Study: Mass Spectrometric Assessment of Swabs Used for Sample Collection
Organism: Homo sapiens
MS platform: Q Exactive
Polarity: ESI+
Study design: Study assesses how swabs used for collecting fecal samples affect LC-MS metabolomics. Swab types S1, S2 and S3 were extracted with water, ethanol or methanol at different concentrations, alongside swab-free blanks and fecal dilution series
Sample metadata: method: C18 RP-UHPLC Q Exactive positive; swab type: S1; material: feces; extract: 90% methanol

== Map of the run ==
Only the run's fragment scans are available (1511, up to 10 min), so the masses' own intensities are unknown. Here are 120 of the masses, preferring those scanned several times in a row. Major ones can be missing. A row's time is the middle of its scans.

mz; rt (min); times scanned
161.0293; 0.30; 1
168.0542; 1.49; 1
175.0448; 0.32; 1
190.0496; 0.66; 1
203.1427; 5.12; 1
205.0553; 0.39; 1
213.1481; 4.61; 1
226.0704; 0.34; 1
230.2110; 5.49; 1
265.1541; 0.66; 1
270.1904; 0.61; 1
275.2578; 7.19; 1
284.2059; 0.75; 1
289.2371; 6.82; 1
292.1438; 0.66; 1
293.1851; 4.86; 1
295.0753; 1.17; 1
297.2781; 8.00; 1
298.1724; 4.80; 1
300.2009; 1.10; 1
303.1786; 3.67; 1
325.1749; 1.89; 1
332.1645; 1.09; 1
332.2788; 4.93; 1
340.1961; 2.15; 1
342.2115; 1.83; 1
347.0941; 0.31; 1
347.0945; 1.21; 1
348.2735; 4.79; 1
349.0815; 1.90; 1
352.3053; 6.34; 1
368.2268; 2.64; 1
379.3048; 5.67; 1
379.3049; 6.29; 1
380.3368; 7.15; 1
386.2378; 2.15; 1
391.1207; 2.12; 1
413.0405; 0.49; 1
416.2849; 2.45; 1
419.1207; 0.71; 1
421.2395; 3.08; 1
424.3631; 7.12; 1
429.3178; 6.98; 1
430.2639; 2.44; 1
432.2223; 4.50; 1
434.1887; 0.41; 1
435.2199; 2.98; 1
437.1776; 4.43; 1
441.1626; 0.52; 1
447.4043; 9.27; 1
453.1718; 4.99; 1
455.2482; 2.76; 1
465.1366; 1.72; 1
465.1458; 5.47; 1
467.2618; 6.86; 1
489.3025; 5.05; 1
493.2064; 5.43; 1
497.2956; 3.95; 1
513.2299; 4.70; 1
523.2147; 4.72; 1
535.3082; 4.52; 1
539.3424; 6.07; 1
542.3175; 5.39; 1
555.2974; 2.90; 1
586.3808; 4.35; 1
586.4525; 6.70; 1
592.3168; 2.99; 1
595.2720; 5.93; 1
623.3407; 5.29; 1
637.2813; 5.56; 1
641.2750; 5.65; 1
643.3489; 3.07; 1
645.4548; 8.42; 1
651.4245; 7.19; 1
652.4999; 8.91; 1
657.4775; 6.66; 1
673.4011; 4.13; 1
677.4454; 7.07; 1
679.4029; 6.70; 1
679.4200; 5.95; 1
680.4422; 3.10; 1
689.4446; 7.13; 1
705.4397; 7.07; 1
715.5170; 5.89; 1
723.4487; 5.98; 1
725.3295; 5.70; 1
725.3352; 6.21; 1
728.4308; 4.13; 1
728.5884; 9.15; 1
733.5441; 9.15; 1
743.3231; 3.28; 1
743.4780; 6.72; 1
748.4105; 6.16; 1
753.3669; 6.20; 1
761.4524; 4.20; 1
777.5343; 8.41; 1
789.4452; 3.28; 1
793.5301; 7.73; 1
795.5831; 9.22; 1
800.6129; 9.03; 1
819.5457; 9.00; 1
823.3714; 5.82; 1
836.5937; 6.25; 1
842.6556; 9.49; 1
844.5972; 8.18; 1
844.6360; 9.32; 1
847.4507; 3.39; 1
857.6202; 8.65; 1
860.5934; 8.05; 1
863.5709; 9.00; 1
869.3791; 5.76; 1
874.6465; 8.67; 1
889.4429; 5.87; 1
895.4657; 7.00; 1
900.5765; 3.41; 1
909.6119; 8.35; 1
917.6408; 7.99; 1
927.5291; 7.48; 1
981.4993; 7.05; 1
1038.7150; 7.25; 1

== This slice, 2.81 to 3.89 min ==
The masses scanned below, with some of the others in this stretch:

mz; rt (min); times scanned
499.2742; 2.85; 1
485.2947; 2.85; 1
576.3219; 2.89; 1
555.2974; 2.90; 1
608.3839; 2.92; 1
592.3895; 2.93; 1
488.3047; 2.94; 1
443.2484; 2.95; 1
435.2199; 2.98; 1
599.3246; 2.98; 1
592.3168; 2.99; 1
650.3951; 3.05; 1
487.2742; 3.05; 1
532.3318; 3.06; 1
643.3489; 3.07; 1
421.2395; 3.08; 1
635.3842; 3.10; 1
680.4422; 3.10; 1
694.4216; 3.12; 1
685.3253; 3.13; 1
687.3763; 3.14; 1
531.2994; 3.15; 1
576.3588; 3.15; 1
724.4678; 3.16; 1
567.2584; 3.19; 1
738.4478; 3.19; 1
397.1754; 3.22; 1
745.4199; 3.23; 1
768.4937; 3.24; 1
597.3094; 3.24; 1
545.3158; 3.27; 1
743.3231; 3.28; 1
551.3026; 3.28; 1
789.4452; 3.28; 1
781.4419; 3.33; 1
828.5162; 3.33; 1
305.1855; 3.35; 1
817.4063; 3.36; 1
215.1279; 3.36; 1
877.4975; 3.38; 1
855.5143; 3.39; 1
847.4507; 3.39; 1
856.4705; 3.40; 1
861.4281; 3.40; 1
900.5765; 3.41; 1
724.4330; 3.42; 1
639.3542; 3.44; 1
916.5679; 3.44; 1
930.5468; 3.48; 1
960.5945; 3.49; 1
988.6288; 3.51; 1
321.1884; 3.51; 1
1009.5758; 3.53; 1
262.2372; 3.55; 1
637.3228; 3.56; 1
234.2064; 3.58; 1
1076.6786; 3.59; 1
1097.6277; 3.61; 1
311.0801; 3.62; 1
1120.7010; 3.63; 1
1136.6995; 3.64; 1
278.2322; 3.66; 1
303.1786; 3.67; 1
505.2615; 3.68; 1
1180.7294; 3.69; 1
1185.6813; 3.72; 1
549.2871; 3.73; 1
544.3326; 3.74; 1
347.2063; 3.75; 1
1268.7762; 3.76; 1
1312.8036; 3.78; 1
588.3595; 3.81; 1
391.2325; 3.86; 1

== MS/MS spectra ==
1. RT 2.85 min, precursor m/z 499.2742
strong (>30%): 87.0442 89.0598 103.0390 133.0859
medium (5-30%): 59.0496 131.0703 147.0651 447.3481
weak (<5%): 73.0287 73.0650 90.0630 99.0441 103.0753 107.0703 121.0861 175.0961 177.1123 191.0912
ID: Likely formula C22H42O12 ([M+H]+, ion C22H43O12+). Estimated probability 0.84.
Candidates for C22H42O12 [M+H]+, with the chance of each: O=C1COCCOCCOCCOCCOCCOCCOCCOCCOCCOCCO1 (in silico): 15%; CC(C)(C)OC(=O)COCCOCCOCCOCCOCCOCCOCCOCC(=O)O: 7%; none of these: 78%
Peak formulas, by exact mass: m/z 147.0651 C6H11O4+; m/z 131.0703 C6H11O3+; m/z 103.0753 C5H11O2+; m/z 103.0390 C4H7O3+; m/z 89.0598 C4H9O2+; m/z 87.0442 C4H7O2+; m/z 73.0287 C3H5O2+; m/z 59.0496 C3H7O+

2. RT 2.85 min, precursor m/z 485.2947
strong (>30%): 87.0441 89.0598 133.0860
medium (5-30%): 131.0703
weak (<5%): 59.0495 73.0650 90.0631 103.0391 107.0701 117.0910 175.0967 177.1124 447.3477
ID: Composition C22H45O11+; not identified further. Estimated probability 0.97.
Peak formulas, by exact mass: m/z 131.0703 C6H11O3+; m/z 89.0598 C4H9O2+; m/z 87.0441 C4H7O2+; m/z 73.0650 C4H9O+

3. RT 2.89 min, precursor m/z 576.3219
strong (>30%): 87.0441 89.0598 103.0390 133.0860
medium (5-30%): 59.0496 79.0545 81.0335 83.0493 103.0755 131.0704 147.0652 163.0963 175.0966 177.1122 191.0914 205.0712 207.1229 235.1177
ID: Likely formula C24H46O14 ([M+NH4]+, ion C24H50NO14+). Estimated probability 0.82. Class: Carboxylic acids and derivatives.
Candidates for C24H46O14 [M+NH4]+, with the chance of each: COC(=O)CCOCCOCCOCCOCCOCCOCCOCCOCCOCCOCC(=O)O: 27%; O=CCOCCOCCOCCOCCOCCOCCOCCOCCOCCOCCOCC(=O)O: 14%; CC(=O)OCCOCCOCCOCCOCCOCCOCCOCCOCCOCCOCC(=O)O: 14%; COC(=O)COCCOCCOCCOCCOCCOCCOCCOCCOCCOCC(=O)OC: 4%; none of these: 41%
Peak formulas, by exact mass: m/z 235.1177 C10H19O6+; m/z 207.1229 C9H19O5+; m/z 205.0712 C8H13O6+; m/z 191.0914 C8H15O5+; m/z 175.0966 C8H15O4+; m/z 163.0963 C7H15O4+; m/z 147.0652 C6H11O4+; m/z 131.0704 C6H11O3+; m/z 103.0755 C5H11O2+; m/z 103.0390 C4H7O3+; m/z 89.0598 C4H9O2+; m/z 87.0441 C4H7O2+; m/z 83.0493 C5H7O+; m/z 81.0335 C5H5O+; m/z 79.0545 C6H7+; m/z 59.0496 C3H7O+

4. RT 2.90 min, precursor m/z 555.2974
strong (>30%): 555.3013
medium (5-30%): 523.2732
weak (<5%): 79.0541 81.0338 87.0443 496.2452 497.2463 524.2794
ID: Likely formula C23H48O13 ([M+Na]+, ion C23H48NaO13+). Another ion of the same compound would help confirm this. Estimated probability 0.80.
Peak formulas, by exact mass: m/z 555.3013 C23H48NaO13+ (precursor); m/z 523.2732 C22H44NaO12+; m/z 87.0443 C4H7O2+; m/z 81.0338 C5H5O+; m/z 79.0541 C6H7+

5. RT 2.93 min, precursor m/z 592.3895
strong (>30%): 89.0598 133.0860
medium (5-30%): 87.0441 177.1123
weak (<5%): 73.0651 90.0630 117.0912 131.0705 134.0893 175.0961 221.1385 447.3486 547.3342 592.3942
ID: Likely formula C26H54O13 ([M+NH4]+, ion C26H58NO13+). Estimated probability 0.77. Class: Organooxygen compounds.
Candidates for C26H54O13 [M+NH4]+, with the chance of each: CCOCCOCCOCCOCCOCCOCCOCCOCCOCCOCCOCCOCCO: 43%; OCCOCCOCCOCCOCCOCCCCOCCOCCOCCOCCOCCOCCO: 5%; none of these: 52%
Peak formulas, by exact mass: m/z 592.3942 C26H58NO13+ (precursor); m/z 89.0598 C4H9O2+; m/z 87.0441 C4H7O2+

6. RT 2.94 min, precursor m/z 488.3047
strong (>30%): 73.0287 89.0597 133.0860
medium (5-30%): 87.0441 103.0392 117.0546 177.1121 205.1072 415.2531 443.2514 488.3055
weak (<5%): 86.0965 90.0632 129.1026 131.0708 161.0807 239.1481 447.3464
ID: Likely formula C21H42O11 ([M+NH4]+, ion C21H46NO11+). Estimated probability 0.71.
Candidates, with the chance of each: CCOC(=O)CCOCCOCCOCCOCCOCCOCCOCCOCCO as [M+NH4]+: 27%; OCCOCCOCCOCCOCCOCCOCCOCCOCCOCC1CO1 as [M+NH4]+: 7%; NCOCCOCCOCCOCCOCCOCCOCCOCCOCCOCCO as [M+H]+: 3%; O=CCCOCCOCCOCCOCCOCCOCCOCCOCCOCCO as [M+NH4]+ (in silico): 3%; none of these: 60%
Peak formulas, by exact mass: m/z 488.3055 C21H46NO11+ (precursor); m/z 415.2531 C18H39O10+; m/z 205.1072 C9H17O5+; m/z 117.0546 C5H9O3+; m/z 103.0392 C4H7O3+; m/z 89.0597 C4H9O2+; m/z 87.0441 C4H7O2+; m/z 73.0287 C3H5O2+

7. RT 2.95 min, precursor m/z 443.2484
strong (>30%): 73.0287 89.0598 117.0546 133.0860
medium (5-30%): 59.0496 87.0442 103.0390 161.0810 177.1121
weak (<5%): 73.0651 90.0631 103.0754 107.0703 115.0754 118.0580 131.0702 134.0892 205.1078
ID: Likely formula C19H38O11 ([M+H]+, ion C19H39O11+). Estimated probability 0.95. Class: Carboxylic acids and derivatives.
Candidates for C19H38O11 [M+H]+, with the chance of each: COC(=O)COCCOCCOCCOCCOCCOCCOCCOCCO: 43%; O=C(O)CCOCCOCCOCCOCCOCCOCCOCCOCCO: 10%; none of these: 47%
Peak formulas, by exact mass: m/z 161.0810 C7H13O4+; m/z 117.0546 C5H9O3+; m/z 115.0754 C6H11O2+; m/z 103.0390 C4H7O3+; m/z 89.0598 C4H9O2+; m/z 87.0442 C4H7O2+; m/z 73.0287 C3H5O2+; m/z 59.0496 C3H7O+

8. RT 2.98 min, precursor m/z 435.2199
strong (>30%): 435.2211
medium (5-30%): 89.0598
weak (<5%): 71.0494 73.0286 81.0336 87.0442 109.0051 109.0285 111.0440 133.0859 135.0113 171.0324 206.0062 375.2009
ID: Tentative composition C18H36NaO10+. Another ion of the same compound would help confirm this. Estimated probability 0.65.
Peak formulas, by exact mass: m/z 435.2211 C18H36NaO10+ (precursor); m/z 375.2009 C18H31O8+; m/z 111.0440 C6H7O2+; m/z 109.0285 C6H5O2+; m/z 89.0598 C4H9O2+; m/z 87.0442 C4H7O2+; m/z 81.0336 C5H5O+; m/z 73.0286 C3H5O2+; m/z 71.0494 C4H7O+

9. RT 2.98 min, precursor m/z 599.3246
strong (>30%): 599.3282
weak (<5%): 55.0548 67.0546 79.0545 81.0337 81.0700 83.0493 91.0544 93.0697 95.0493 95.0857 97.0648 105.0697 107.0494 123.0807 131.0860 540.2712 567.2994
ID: Tentative composition C25H52NaO14+. Another ion of the same compound would help confirm this. Estimated probability 0.69.
Peak formulas, by exact mass: m/z 599.3282 C25H52NaO14+ (precursor); m/z 567.2994 C24H48NaO13+; m/z 123.0807 C8H11O+; m/z 107.0494 C7H7O+; m/z 105.0697 C8H9+; m/z 97.0648 C6H9O+; m/z 95.0857 C7H11+; m/z 95.0493 C6H7O+; m/z 93.0697 C7H9+; m/z 91.0544 C7H7+; m/z 83.0493 C5H7O+; m/z 81.0700 C6H9+; m/z 81.0337 C5H5O+; m/z 79.0545 C6H7+; m/z 67.0546 C5H7+; m/z 55.0548 C4H7+

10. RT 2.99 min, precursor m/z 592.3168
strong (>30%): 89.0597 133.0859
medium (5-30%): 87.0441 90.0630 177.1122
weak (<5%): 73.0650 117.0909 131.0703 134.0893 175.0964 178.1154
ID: Tentative composition C24H50NO15+. Estimated probability 0.64.
Peak formulas, by exact mass: m/z 89.0597 C4H9O2+; m/z 87.0441 C4H7O2+

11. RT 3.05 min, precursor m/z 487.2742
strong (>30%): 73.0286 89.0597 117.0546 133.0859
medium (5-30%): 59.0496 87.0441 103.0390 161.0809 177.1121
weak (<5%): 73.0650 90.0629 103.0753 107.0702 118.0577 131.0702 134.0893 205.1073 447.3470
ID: Tentative composition C21H43O12+. Estimated probability 0.54.
Candidates for C21H42O12 [M+H]+, with the chance of each: O=COCCOCCOCCOCCOCCOCCOCCOCCOCCOCCO (in silico): 14%; none of these: 86%
Peak formulas, by exact mass: m/z 161.0809 C7H13O4+; m/z 117.0546 C5H9O3+; m/z 103.0390 C4H7O3+; m/z 89.0597 C4H9O2+; m/z 87.0441 C4H7O2+; m/z 73.0286 C3H5O2+; m/z 59.0496 C3H7O+

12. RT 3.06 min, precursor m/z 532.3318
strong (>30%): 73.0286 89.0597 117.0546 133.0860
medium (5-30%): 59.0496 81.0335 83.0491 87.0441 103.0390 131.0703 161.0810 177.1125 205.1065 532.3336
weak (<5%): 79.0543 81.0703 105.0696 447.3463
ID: Likely formula C23H46O12 ([M+NH4]+, ion C23H50NO12+). Estimated probability 0.95. Class: Carboxylic acids and derivatives.
Peak formulas, by exact mass: m/z 532.3336 C23H50NO12+ (precursor); m/z 205.1065 C9H17O5+; m/z 161.0810 C7H13O4+; m/z 131.0703 C6H11O3+; m/z 117.0546 C5H9O3+; m/z 103.0390 C4H7O3+; m/z 89.0597 C4H9O2+; m/z 87.0441 C4H7O2+; m/z 83.0491 C5H7O+; m/z 81.0335 C5H5O+; m/z 73.0286 C3H5O2+; m/z 59.0496 C3H7O+

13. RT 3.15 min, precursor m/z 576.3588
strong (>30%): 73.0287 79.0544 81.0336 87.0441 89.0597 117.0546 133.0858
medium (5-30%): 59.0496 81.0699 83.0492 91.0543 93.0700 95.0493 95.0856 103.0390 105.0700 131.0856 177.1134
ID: Likely formula C25H50O13 ([M+NH4]+, ion C25H54NO13+). Estimated probability 0.94.
Candidates for C25H50O13 [M+NH4]+, with the chance of each: CCOC(=O)CCOCCOCCOCCOCCOCCOCCOCCOCCOCCOCCO: 34%; CCOCCOCCOCCOCCOCCOCCOCCOCCOCCOCCOCC(=O)OC: 6%; none of these: 60%
Peak formulas, by exact mass: m/z 117.0546 C5H9O3+; m/z 105.0700 C8H9+; m/z 103.0390 C4H7O3+; m/z 95.0856 C7H11+; m/z 95.0493 C6H7O+; m/z 93.0700 C7H9+; m/z 91.0543 C7H7+; m/z 89.0597 C4H9O2+; m/z 87.0441 C4H7O2+; m/z 83.0492 C5H7O+; m/z 81.0699 C6H9+; m/z 81.0336 C5H5O+; m/z 79.0544 C6H7+; m/z 73.0287 C3H5O2+; m/z 59.0496 C3H7O+

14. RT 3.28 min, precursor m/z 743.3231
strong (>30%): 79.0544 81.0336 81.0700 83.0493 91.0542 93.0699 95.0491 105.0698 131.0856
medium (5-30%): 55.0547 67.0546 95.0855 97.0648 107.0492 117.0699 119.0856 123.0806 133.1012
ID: Low-mass fragments fit 123.0806 C8H11O+, 119.0856 C9H11+, 117.0699 C9H9+, 107.0492 C7H7O+, 105.0698 C8H9+, 97.0648 C6H9O+, 95.0855 C7H11+, 95.0491 C6H7O+, 93.0699 C7H9+, 91.0542 C7H7+, 83.0493 C5H7O+, 81.0700 C6H9+, 81.0336 C5H5O+, 79.0544 C6H7+, 67.0546 C5H7+, 55.0547 C4H7+. Often a marker: 91.0542 (benzyl or tropylium); isomers are possible. Candidate ion formulas, none certain: C34H51N2O16+ 0.31. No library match.

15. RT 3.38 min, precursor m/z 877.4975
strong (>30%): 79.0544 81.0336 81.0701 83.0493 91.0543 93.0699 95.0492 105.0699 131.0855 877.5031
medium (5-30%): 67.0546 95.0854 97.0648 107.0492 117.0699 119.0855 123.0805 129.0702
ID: [M+Na]+ of C38H78O20; best candidate, uncertain: OCCOCCOCCOCCOCCOCCOCCOCCOCCOCCOCCOCCOCCOCCOCCOCCOCCOCCOCCO. Estimated probability 0.68. Class: Organooxygen compounds. Another ion of the same compound would help confirm this.
Peak formulas, by exact mass: m/z 877.5031 C38H78NaO20+ (precursor); m/z 129.0702 C10H9+; m/z 123.0805 C8H11O+; m/z 119.0855 C9H11+; m/z 117.0699 C9H9+; m/z 107.0492 C7H7O+; m/z 105.0699 C8H9+; m/z 97.0648 C6H9O+; m/z 95.0854 C7H11+; m/z 95.0492 C6H7O+; m/z 93.0699 C7H9+; m/z 91.0543 C7H7+; m/z 83.0493 C5H7O+; m/z 81.0701 C6H9+; m/z 81.0336 C5H5O+; m/z 79.0544 C6H7+; m/z 67.0546 C5H7+

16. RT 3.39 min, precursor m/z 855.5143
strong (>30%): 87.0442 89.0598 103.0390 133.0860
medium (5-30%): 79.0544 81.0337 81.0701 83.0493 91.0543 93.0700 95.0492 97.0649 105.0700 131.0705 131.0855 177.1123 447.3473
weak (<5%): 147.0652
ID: Elutes with scan 15, and the two masses fit one molecule, C38H78O20, as [M+Na]+ there and [M+H]+ here. The ion is then C38H79O20+.
Peak formulas, by exact mass: m/z 447.3473 C28H47O4+; m/z 147.0652 C6H11O4+; m/z 131.0705 C6H11O3+; m/z 105.0700 C8H9+; m/z 103.0390 C4H7O3+; m/z 97.0649 C6H9O+; m/z 95.0492 C6H7O+; m/z 93.0700 C7H9+; m/z 91.0543 C7H7+; m/z 89.0598 C4H9O2+; m/z 87.0442 C4H7O2+; m/z 83.0493 C5H7O+; m/z 81.0701 C6H9+; m/z 81.0337 C5H5O+; m/z 79.0544 C6H7+

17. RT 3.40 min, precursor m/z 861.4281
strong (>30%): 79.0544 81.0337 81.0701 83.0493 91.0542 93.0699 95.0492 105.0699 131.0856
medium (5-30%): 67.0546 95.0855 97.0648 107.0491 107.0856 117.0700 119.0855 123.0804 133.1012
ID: Level 4: C46H60N4O12 | [M+H]+.
Peak formulas, by exact mass: m/z 123.0804 C8H11O+; m/z 119.0855 C9H11+; m/z 117.0700 C9H9+; m/z 107.0856 C8H11+; m/z 107.0491 C7H7O+; m/z 105.0699 C8H9+; m/z 97.0648 C6H9O+; m/z 95.0855 C7H11+; m/z 95.0492 C6H7O+; m/z 93.0699 C7H9+; m/z 91.0542 C7H7+; m/z 83.0493 C5H7O+; m/z 81.0701 C6H9+; m/z 81.0337 C5H5O+; m/z 79.0544 C6H7+; m/z 67.0546 C5H7+

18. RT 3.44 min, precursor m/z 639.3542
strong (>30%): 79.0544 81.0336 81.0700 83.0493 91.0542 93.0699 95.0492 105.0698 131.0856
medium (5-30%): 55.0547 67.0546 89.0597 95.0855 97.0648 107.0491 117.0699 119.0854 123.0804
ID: Low-mass fragments fit 123.0804 C8H11O+, 119.0854 C9H11+, 117.0699 C9H9+, 107.0491 C7H7O+, 105.0698 C8H9+, 97.0648 C6H9O+, 95.0855 C7H11+, 95.0492 C6H7O+, 93.0699 C7H9+, 91.0542 C7H7+, 89.0597 C4H9O2+, 83.0493 C5H7O+, 81.0700 C6H9+, 81.0336 C5H5O+, 79.0544 C6H7+, 67.0546 C5H7+, 55.0547 C4H7+. Often a marker: 91.0542 (benzyl or tropylium), 89.0597 (polyethylene glycol unit); isomers are possible. Candidate ion formulas, none certain: C37H51O9+ 0.12. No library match.

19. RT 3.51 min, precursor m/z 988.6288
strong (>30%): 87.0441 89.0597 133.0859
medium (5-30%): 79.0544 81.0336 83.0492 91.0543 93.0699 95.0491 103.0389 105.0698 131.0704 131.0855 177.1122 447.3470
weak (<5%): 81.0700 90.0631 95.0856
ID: Low-mass fragments fit 131.0704 C6H11O3+, 105.0698 C8H9+, 103.0389 C4H7O3+, 95.0491 C6H7O+, 93.0699 C7H9+, 91.0543 C7H7+, 89.0597 C4H9O2+, 87.0441 C4H7O2+, 83.0492 C5H7O+, 81.0336 C5H5O+, 79.0544 C6H7+. Often a marker: 89.0597 (polyethylene glycol unit); isomers are possible. No formula scored well. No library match.

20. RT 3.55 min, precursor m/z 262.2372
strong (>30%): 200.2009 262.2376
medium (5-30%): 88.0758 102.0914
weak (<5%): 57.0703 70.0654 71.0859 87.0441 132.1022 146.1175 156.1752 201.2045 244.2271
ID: Composition C14H32NO3+; not identified further. Estimated probability 1.00. Class: Organonitrogen compounds.
Peak formulas, by exact mass: m/z 262.2376 C14H32NO3+ (precursor); m/z 244.2271 C14H30NO2+; m/z 200.2009 C12H26NO+; m/z 102.0914 C5H12NO+; m/z 88.0758 C4H10NO+; m/z 87.0441 C4H7O2+; m/z 70.0654 C4H8N+

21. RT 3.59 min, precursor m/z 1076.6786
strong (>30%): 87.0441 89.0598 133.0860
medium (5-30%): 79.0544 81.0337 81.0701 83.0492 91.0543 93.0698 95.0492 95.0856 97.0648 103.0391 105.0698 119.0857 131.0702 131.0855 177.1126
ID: Low-mass fragments fit 131.0702 C6H11O3+, 119.0857 C9H11+, 105.0698 C8H9+, 103.0391 C4H7O3+, 97.0648 C6H9O+, 95.0856 C7H11+, 95.0492 C6H7O+, 93.0698 C7H9+, 91.0543 C7H7+, 89.0598 C4H9O2+, 87.0441 C4H7O2+, 83.0492 C5H7O+, 81.0701 C6H9+, 81.0337 C5H5O+, 79.0544 C6H7+. Often a marker: 89.0598 (polyethylene glycol unit); isomers are possible. No formula scored well. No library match.

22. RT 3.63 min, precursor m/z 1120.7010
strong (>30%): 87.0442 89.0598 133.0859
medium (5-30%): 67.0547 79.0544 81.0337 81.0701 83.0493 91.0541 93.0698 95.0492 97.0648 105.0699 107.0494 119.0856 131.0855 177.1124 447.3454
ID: Low-mass fragments fit 119.0856 C9H11+, 107.0494 C7H7O+, 105.0699 C8H9+, 97.0648 C6H9O+, 95.0492 C6H7O+, 93.0698 C7H9+, 91.0541 C7H7+, 89.0598 C4H9O2+, 87.0442 C4H7O2+, 83.0493 C5H7O+, 81.0701 C6H9+, 81.0337 C5H5O+, 79.0544 C6H7+, 67.0547 C5H7+. Often a marker: 89.0598 (polyethylene glycol unit); isomers are possible. No formula scored well. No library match.

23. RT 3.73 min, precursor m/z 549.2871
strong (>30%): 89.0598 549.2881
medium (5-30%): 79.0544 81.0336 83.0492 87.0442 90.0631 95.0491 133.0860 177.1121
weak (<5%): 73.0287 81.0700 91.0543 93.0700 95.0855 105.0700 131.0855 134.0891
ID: [M+Na]+ of C24H46O12; best candidate, uncertain: O=C(CCCCCCC(=O)OCCOCCOCCOCCO)OCCOCCOCCOCCO. Another ion of the same compound would help confirm this. Estimated probability 0.67.
Peak formulas, by exact mass: m/z 549.2881 C24H46NaO12+ (precursor); m/z 105.0700 C8H9+; m/z 95.0855 C7H11+; m/z 95.0491 C6H7O+; m/z 93.0700 C7H9+; m/z 91.0543 C7H7+; m/z 89.0598 C4H9O2+; m/z 87.0442 C4H7O2+; m/z 83.0492 C5H7O+; m/z 81.0700 C6H9+; m/z 81.0336 C5H5O+; m/z 79.0544 C6H7+; m/z 73.0287 C3H5O2+

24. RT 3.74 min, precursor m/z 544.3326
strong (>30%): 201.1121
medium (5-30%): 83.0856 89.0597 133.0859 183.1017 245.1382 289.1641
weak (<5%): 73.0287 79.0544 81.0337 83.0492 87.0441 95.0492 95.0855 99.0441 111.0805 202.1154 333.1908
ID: Appears at about the same time as scan 23, and together they fit one molecule, C24H46O12, as [M+Na]+ there and [M+NH4]+ here. [M+NH4]+ of C24H46O12; best candidate, uncertain: O=C(CCCCCCC(=O)OCCOCCOCCOCCO)OCCOCCOCCOCCO. Estimated probability 0.60. Class: Fatty Acyls.
Candidates for C24H46O12 [M+NH4]+, with the chance of each: O=C(CCCCCCC(=O)OCCOCCOCCOCCO)OCCOCCOCCOCCO: 60%; none of these: 40%
Peak formulas, by exact mass: m/z 289.1641 C14H25O6+; m/z 245.1382 C12H21O5+; m/z 201.1121 C10H17O4+; m/z 183.1017 C10H15O3+; m/z 111.0805 C7H11O+; m/z 89.0597 C4H9O2+; m/z 83.0856 C6H11+; m/z 83.0492 C5H7O+; m/z 81.0337 C5H5O+; m/z 79.0544 C6H7+

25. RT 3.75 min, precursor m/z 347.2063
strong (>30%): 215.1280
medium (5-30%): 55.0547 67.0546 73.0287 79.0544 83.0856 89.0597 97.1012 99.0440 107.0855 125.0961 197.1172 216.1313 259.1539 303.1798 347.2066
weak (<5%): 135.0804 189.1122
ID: Likely formula C17H30O7 ([M+H]+, ion C17H31O7+). Estimated probability 0.86.
Candidates, with the chance of each: 1,4,7,10,13-pentaoxacyclodocosane-14,22-dione, O=C1CCCCCCCC(=O)OCCOCCOCCOCCO1 as [M+H]+: 48%; bis[2-(2-hydroxyethoxy)ethyl] nonanedioate, O=C(CCCCCCCC(=O)OCCOCCO)OCCOCCO as [M+H-H2O]+: 10%; none of these: 42%
Peak formulas, by exact mass: m/z 347.2066 C17H31O7+ (precursor); m/z 303.1798 C15H27O6+; m/z 259.1539 C13H23O5+; m/z 215.1280 C11H19O4+; m/z 197.1172 C11H17O3+; m/z 189.1122 C9H17O4+; m/z 125.0961 C8H13O+; m/z 107.0855 C8H11+; m/z 99.0440 C5H7O2+; m/z 97.1012 C7H13+; m/z 89.0597 C4H9O2+; m/z 83.0856 C6H11+; m/z 79.0544 C6H7+; m/z 73.0287 C3H5O2+; m/z 67.0546 C5H7+; m/z 55.0547 C4H7+

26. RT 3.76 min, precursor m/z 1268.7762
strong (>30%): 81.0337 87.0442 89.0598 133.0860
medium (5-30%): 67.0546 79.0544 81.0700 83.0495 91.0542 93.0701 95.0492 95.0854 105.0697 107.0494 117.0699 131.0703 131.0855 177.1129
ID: Low-mass fragments fit 131.0703 C6H11O3+, 117.0699 C9H9+, 107.0494 C7H7O+, 105.0697 C8H9+, 95.0854 C7H11+, 95.0492 C6H7O+, 93.0701 C7H9+, 91.0542 C7H7+, 89.0598 C4H9O2+, 87.0442 C4H7O2+, 83.0495 C5H7O+, 81.0700 C6H9+, 81.0337 C5H5O+, 79.0544 C6H7+, 67.0546 C5H7+. Often a marker: 89.0598 (polyethylene glycol unit); isomers are possible. No formula scored well. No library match.

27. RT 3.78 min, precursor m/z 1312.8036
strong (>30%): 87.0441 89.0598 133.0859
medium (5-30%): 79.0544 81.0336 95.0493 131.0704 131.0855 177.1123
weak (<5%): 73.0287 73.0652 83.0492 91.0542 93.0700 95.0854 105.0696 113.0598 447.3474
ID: [M+NH4]+ of C58H118O30; best candidate, uncertain: OCCOCCOCCOCCOCCOCCOCCOCCOCCOCCOCCOCCOCCOCCOCCOCCOCCOCCOCCOCCOCCOCCOCCOCCOCCOCCOCCOCCOCCO. Estimated probability 0.50.
Candidates for C58H118O30 [M+NH4]+, with the chance of each: OCCOCCOCCOCCOCCOCCOCCOCCOCCOCCOCCOCCOCCOCCOCCOCCOCCOCCOCCOCCOCCOCCOCCOCCOCCOCCOCCOCCOCCO: 50%; none of these: 50%
Peak formulas, by exact mass: m/z 447.3474 C28H47O4+; m/z 131.0704 C6H11O3+; m/z 113.0598 C6H9O2+; m/z 95.0493 C6H7O+; m/z 89.0598 C4H9O2+; m/z 87.0441 C4H7O2+; m/z 83.0492 C5H7O+; m/z 81.0336 C5H5O+; m/z 79.0544 C6H7+

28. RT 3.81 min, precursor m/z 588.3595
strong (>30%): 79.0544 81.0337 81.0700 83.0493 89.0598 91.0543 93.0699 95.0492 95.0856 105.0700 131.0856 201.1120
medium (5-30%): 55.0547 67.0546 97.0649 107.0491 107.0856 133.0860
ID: Likely formula C26H50O13 ([M+NH4]+, ion C26H54NO13+). A better scan would help confirm this. Estimated probability 0.86.
Candidates for C26H50O13 [M+NH4]+, with the chance of each: O=C(CCCCCCC(=O)OCCOCCOCCOCCOCCO)OCCOCCOCCOCCO (in silico): 15%; none of these: 85%
Peak formulas, by exact mass: m/z 201.1120 C10H17O4+; m/z 107.0856 C8H11+; m/z 107.0491 C7H7O+; m/z 105.0700 C8H9+; m/z 97.0649 C6H9O+; m/z 95.0856 C7H11+; m/z 95.0492 C6H7O+; m/z 93.0699 C7H9+; m/z 91.0543 C7H7+; m/z 89.0598 C4H9O2+; m/z 83.0493 C5H7O+; m/z 81.0700 C6H9+; m/z 81.0337 C5H5O+; m/z 79.0544 C6H7+; m/z 67.0546 C5H7+; m/z 55.0547 C4H7+

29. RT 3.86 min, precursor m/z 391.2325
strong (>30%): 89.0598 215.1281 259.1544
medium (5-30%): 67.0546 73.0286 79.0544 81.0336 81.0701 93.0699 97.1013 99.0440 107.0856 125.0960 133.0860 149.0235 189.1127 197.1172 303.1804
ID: Likely formula C19H34O8 ([M+H]+, ion C19H35O8+). Estimated probability 0.78.
Candidates for C19H34O8 [M+H]+, with the chance of each: O=C1CCCCCCCC(=O)OCCOCCOCCOCCOCCO1 (in silico): 19%; none of these: 81%
Peak formulas, by exact mass: m/z 303.1804 C15H27O6+; m/z 259.1544 C13H23O5+; m/z 215.1281 C11H19O4+; m/z 197.1172 C11H17O3+; m/z 189.1127 C9H17O4+; m/z 149.0235 C8H5O3+; m/z 125.0960 C8H13O+; m/z 107.0856 C8H11+; m/z 99.0440 C5H7O2+; m/z 97.1013 C7H13+; m/z 93.0699 C7H9+; m/z 89.0598 C4H9O2+; m/z 81.0701 C6H9+; m/z 81.0336 C5H5O+; m/z 79.0544 C6H7+; m/z 73.0286 C3H5O2+; m/z 67.0546 C5H7+

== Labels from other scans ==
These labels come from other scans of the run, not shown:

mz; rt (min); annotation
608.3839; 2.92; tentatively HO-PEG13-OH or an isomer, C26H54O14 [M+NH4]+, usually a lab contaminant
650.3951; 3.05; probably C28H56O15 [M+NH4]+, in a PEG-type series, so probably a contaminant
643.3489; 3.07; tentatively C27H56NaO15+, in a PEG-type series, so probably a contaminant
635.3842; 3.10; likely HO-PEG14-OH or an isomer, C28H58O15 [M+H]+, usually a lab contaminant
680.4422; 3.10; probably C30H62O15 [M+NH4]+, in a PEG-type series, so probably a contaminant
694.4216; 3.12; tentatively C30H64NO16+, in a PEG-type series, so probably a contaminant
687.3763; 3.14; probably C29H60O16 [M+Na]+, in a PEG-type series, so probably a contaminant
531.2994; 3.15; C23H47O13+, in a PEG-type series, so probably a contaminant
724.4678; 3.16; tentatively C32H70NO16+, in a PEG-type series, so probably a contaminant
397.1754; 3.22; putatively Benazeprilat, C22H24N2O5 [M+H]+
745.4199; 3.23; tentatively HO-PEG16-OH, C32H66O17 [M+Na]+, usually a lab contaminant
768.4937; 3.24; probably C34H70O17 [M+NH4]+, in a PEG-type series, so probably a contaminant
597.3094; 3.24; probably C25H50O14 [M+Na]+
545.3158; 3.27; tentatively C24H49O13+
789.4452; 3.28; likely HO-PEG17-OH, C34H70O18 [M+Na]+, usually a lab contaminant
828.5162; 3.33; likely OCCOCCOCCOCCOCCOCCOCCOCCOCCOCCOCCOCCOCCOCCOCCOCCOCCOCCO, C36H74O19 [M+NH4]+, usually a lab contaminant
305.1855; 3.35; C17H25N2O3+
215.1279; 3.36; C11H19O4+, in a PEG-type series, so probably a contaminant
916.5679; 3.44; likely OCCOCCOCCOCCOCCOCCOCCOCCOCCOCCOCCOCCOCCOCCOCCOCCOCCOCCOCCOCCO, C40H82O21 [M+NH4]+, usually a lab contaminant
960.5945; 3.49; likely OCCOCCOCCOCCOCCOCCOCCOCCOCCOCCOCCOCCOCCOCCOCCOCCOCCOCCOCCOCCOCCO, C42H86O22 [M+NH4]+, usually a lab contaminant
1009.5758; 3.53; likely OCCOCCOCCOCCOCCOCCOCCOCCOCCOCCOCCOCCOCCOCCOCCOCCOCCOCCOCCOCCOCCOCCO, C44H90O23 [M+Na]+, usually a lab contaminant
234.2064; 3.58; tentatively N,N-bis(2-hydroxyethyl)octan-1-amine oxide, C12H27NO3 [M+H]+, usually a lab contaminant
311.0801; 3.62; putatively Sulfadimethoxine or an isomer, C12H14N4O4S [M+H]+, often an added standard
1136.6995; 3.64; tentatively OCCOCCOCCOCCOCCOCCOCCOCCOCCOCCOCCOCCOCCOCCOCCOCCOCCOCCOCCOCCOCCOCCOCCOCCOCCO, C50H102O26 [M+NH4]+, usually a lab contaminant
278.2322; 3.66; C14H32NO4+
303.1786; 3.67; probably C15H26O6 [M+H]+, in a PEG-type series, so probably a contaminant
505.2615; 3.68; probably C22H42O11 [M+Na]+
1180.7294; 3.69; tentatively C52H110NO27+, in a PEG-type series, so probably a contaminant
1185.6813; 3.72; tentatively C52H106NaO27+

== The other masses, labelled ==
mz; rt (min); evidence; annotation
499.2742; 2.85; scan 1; probably C22H42O12 [M+H]+, in a PEG-type series, so probably a contaminant
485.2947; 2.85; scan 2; C22H45O11+
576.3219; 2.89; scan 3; probably C24H46O14 [M+NH4]+
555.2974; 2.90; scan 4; probably C23H48O13 [M+Na]+, in a PEG-type series, so probably a contaminant
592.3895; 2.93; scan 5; probably C26H54O13 [M+NH4]+, in a PEG-type series, so probably a contaminant
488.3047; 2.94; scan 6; probably C21H42O11 [M+NH4]+, in a PEG-type series, so probably a contaminant
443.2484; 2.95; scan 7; probably C19H38O11 [M+H]+, in a PEG-type series, so probably a contaminant
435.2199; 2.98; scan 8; tentatively C18H36NaO10+
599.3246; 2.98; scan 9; tentatively C25H52NaO14+, in a PEG-type series, so probably a contaminant
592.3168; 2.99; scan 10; tentatively C24H50NO15+
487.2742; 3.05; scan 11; tentatively C21H43O12+, in a PEG-type series, so probably a contaminant
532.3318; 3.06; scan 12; probably C23H46O12 [M+NH4]+, in a PEG-type series, so probably a contaminant
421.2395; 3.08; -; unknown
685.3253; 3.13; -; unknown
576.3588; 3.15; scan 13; probably C25H50O13 [M+NH4]+, in a PEG-type series, so probably a contaminant
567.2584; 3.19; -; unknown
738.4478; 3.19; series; likely an ethoxylated polymer, in a series with steps of C2H4O
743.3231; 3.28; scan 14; unknown
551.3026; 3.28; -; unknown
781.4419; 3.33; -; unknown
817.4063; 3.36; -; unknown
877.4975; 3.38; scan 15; tentatively OCCOCCOCCOCCOCCOCCOCCOCCOCCOCCOCCOCCOCCOCCOCCOCCOCCOCCOCCO, C38H78O20 [M+Na]+, usually a lab contaminant
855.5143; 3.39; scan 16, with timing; probably [M+H]+ of the molecule that gives 877.4975 (C38H78O20), usually a lab contaminant
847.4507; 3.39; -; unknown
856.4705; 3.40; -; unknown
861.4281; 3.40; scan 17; probably C46H60N4O12 [M+H]+
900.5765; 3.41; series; likely an ethoxylated polymer, in a series with steps of C2H4O
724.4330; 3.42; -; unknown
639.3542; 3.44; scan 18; unknown
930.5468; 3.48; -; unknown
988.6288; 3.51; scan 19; unknown
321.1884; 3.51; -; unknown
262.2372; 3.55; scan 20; C14H32NO3+
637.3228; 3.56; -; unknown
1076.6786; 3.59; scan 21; unknown
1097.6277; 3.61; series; likely an ethoxylated polymer, in a series with steps of C2H4O
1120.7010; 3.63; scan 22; unknown
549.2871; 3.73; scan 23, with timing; probably [M+Na]+ of the molecule that gives 544.3326 (tentatively O=C(CCCCCCC(=O)OCCOCCOCCOCCO)OCCOCCOCCOCCO), usually a lab contaminant
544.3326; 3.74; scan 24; tentatively O=C(CCCCCCC(=O)OCCOCCOCCOCCO)OCCOCCOCCOCCO, C24H46O12 [M+NH4]+, usually a lab contaminant
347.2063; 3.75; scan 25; probably C17H30O7 [M+H]+, in a PEG-type series, so probably a contaminant
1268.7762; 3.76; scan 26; unknown
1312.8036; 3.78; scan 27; tentatively OCCOCCOCCOCCOCCOCCOCCOCCOCCOCCOCCOCCOCCOCCOCCOCCOCCOCCOCCOCCOCCOCCOCCOCCOCCOCCOCCOCCOCCO, C58H118O30 [M+NH4]+, usually a lab contaminant
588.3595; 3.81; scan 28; probably C26H50O13 [M+NH4]+
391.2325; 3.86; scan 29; probably C19H34O8 [M+H]+, in a PEG-type series, so probably a contaminant

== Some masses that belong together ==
- At 3.38 min, 2 masses probably come from one molecule, tentatively OCCOCCOCCOCCOCCOCCOCCOCCOCCOCCOCCOCCOCCOCCOCCOCCOCCOCCOCCO (C38H78O20), usually a lab contaminant: 877.4975 [M+Na]+ and 855.5143 [M+H]+.
- At 3.74 min, 2 masses probably come from one molecule, tentatively O=C(CCCCCCC(=O)OCCOCCOCCOCCO)OCCOCCOCCOCCO (C24H46O12), usually a lab contaminant: 544.3326 [M+NH4]+ and 549.2871 [M+Na]+.